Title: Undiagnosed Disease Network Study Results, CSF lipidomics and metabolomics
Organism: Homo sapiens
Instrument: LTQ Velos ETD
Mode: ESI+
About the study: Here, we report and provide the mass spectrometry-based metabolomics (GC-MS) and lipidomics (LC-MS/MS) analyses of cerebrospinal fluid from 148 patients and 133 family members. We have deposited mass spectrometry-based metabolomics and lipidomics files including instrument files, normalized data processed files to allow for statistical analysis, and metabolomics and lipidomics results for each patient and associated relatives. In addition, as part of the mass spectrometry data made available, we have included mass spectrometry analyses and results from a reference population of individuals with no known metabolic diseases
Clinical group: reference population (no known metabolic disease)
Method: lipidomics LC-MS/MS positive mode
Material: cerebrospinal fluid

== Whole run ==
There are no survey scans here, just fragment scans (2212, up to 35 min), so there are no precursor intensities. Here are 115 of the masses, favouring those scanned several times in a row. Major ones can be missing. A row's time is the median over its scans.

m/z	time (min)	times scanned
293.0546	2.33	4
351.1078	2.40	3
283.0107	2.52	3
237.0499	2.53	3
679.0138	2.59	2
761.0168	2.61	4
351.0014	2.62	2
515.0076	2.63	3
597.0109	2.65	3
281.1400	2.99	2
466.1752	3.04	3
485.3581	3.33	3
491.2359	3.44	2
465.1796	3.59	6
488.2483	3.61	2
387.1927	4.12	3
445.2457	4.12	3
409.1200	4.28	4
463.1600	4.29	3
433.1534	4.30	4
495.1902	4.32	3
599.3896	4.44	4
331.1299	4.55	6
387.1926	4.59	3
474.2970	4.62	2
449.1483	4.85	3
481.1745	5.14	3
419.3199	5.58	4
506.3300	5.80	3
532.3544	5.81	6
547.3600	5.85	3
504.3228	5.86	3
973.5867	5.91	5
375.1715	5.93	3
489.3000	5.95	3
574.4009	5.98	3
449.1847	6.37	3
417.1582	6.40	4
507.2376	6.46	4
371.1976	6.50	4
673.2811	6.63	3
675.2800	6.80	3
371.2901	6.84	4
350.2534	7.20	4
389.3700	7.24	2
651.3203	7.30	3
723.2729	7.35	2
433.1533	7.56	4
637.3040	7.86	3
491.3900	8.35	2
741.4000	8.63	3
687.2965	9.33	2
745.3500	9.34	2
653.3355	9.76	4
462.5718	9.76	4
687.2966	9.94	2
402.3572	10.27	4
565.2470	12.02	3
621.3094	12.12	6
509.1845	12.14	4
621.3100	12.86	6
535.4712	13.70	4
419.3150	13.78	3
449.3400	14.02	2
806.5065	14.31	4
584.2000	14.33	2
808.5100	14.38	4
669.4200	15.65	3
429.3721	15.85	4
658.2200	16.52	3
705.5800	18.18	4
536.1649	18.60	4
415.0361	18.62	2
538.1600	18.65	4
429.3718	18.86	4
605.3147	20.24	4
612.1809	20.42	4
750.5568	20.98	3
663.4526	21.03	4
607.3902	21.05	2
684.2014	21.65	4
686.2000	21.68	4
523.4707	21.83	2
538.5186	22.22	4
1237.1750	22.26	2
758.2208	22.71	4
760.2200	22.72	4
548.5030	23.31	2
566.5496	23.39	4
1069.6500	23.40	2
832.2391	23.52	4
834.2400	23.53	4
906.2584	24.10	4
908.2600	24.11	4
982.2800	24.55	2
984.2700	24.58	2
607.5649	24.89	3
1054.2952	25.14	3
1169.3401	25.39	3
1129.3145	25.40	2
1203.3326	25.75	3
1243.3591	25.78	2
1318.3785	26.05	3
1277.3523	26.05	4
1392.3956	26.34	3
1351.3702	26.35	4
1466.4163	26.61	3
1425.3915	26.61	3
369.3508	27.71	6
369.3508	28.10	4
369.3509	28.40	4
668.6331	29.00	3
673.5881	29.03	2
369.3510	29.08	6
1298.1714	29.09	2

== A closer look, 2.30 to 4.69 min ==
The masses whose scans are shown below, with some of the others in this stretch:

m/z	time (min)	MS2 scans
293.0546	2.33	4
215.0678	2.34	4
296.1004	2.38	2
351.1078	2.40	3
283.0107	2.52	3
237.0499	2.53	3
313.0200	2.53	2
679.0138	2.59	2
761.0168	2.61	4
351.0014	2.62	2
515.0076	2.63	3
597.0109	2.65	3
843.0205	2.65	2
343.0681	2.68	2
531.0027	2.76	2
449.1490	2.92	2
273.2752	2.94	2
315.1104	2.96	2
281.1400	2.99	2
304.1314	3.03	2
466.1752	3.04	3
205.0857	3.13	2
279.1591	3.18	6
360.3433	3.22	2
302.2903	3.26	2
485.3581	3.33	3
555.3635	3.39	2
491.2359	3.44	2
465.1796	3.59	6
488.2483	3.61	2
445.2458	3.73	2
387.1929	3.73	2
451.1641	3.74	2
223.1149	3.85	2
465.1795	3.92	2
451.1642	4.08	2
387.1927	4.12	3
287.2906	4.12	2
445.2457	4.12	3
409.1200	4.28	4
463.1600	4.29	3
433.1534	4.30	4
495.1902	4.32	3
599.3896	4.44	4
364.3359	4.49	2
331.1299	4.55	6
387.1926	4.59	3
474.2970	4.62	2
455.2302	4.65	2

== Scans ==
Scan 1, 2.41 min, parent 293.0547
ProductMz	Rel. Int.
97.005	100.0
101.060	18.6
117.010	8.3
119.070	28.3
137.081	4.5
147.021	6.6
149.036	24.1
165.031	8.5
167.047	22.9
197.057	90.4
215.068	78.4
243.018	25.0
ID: Low-mass fragments fit 119.070 C5H11O3+. Formula candidates: C7H19O8P2+, score 0.22; C8H13N4O6S+, score 0.09.

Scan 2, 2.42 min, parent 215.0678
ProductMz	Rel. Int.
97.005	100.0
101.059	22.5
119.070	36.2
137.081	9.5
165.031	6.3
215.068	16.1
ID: Tentative composition C6H16O6P+. Class: Organic phosphonic acids and derivatives.
Fragment ions: 215.068: C6H16O6P+ precursor; 165.031: C5H10O4P+; 119.070: C5H11O3+ loss of CH5O3P; 101.059: C5H9O2+; 97.005: CH6O3P+

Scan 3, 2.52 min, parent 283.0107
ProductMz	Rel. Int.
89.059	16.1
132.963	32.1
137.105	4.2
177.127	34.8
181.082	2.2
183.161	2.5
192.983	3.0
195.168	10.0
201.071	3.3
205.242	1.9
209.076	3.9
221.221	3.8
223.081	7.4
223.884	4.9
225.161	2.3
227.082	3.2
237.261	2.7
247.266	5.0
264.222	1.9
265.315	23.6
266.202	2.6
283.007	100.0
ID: Low-mass fragments fit 89.059 C4H9O2+. Often a marker: 89.059 (polyethylene glycol unit); isomers are possible.

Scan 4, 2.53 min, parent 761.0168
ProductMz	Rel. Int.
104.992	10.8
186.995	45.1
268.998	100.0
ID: Likely salt cluster ion: C18H27O18Na10+.

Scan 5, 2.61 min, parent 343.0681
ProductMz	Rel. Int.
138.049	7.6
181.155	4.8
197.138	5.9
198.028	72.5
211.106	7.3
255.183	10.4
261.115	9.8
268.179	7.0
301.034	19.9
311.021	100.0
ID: Formula candidates: C16H15N4OS2+, score 0.12.

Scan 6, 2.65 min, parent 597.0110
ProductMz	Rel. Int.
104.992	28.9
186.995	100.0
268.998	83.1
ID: Likely salt cluster ion: C14H21O14Na8+.

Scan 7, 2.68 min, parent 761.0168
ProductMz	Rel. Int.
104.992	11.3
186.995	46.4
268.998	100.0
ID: Likely salt cluster ion: C18H27O18Na10+.

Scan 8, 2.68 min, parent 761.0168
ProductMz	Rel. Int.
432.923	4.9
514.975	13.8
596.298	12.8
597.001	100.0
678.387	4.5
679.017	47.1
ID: Likely salt cluster ion: C18H27O18Na10+. This scan alone may not settle the call.

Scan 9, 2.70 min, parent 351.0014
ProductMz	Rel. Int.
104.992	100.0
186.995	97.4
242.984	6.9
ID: Likely salt cluster ion: C8H12O8Na5+.

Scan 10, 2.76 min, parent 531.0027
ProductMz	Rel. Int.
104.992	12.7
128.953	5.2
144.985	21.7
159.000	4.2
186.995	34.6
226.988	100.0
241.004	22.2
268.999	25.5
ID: Reads as inorganic or metal-containing ion. This scan alone may not settle the call.

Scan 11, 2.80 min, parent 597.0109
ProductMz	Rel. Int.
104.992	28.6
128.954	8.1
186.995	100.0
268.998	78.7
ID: Likely salt cluster ion: C14H21O14Na8+.

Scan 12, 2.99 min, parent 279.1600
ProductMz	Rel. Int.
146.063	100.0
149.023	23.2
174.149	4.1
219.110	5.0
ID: Composition C16H23O4+; not identified further. This scan alone may not settle the call.

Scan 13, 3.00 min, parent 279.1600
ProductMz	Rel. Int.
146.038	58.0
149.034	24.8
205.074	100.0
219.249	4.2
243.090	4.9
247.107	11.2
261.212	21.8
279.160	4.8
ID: Composition C16H23O4+; not identified further. This scan alone may not settle the call. Some main peaks are unassigned, so the spectrum may be mixed.

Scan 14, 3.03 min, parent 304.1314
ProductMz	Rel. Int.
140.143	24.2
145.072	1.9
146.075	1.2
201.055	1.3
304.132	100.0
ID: Low-mass fragments fit 140.143 C9H18N+. Formula candidates: C12H22N3O4S+, score 0.12.

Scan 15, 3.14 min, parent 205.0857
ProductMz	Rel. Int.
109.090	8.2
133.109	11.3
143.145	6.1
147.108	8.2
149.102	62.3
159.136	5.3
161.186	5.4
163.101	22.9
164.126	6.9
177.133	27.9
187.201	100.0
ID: Tentative composition C12H13O3+. This scan alone may not settle the call. Some main peaks are unassigned, so the spectrum may be mixed.

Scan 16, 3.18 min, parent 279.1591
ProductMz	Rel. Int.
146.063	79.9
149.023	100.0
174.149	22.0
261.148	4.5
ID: Composition C16H23O4+; not identified further. This scan alone may not settle the call.

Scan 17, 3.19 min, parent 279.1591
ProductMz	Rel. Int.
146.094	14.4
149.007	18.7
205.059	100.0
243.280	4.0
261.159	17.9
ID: Composition C16H23O4+; not identified further. This scan alone may not settle the call. Some main peaks are unassigned, so the spectrum may be mixed.

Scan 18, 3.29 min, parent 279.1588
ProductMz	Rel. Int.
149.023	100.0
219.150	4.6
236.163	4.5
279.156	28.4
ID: Likely formula C16H22O4 ([M+H]+, ion C16H23O4+). Class: Benzene and substituted derivatives.
Fragment ions: 279.156: C16H23O4+ precursor; 149.023: C8H5O3+

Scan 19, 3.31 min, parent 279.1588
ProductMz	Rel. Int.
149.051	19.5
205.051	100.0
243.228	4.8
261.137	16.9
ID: Tentative composition C16H23O4+. This scan alone may not settle the call. Some main peaks are unassigned, so the spectrum may be mixed.

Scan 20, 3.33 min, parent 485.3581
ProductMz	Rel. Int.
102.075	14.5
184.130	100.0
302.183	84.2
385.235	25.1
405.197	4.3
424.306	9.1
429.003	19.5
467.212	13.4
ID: Composition C26H49N2O6+; not identified further. This scan alone may not settle the call.

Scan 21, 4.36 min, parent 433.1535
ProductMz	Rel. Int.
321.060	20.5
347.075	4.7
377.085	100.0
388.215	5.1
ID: Formula candidates: C22H25O9+, score 0.12.

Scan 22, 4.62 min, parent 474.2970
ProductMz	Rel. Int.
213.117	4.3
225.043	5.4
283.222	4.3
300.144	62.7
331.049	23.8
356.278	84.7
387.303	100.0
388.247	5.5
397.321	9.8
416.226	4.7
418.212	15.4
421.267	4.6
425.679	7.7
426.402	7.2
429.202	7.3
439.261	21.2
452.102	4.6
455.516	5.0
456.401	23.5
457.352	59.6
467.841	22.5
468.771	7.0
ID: Mass differences fit H2O + NH3 to 439.261. Formula candidates: C24H45NO6P+, score 0.20.

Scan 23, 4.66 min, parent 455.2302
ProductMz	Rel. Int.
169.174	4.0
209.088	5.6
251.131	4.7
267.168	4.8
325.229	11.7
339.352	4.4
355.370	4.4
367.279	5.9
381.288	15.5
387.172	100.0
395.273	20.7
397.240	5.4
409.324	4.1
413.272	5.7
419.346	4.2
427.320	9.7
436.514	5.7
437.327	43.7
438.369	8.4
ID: Tentative composition C25H27N8O+.
Fragment ions: 387.172: C20H19N8O+ loss of C5H8; 267.168: C10H19N8O+

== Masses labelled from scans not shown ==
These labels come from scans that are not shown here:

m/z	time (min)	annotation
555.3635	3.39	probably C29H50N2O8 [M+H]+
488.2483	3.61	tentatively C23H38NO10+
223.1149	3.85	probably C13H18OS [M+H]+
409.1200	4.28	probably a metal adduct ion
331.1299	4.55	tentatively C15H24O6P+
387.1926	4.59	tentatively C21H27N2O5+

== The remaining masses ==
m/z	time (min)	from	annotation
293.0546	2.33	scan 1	unknown
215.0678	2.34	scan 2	tentatively C6H16O6P+
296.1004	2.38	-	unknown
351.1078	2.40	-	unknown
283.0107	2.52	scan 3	unknown
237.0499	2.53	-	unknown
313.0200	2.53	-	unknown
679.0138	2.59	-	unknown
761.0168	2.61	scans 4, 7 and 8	probably a salt cluster ion
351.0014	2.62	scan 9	probably a salt cluster ion
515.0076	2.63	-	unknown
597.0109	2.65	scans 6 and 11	probably a salt cluster ion
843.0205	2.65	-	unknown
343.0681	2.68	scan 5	unknown
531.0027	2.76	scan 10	probably an inorganic or metal-containing ion
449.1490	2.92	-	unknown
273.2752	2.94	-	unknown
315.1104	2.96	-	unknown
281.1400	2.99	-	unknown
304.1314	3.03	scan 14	unknown
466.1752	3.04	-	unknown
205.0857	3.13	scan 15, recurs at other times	tentatively C12H13O3+ (the spectrum may be mixed) (perhaps background, or a peak's tail)
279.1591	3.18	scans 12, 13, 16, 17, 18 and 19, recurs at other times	probably C16H22O4 [M+H]+ (perhaps background, or a peak's tail)
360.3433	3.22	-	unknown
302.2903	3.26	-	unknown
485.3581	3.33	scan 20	probably C26H49N2O6+
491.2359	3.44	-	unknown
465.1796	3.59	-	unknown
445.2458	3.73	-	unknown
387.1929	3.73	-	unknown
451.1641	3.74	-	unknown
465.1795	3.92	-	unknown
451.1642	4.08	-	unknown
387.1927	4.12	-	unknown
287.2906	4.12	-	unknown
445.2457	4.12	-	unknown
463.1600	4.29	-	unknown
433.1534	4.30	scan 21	unknown
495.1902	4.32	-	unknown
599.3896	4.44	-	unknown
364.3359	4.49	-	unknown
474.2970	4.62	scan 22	unknown
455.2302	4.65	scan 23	tentatively C25H27N8O+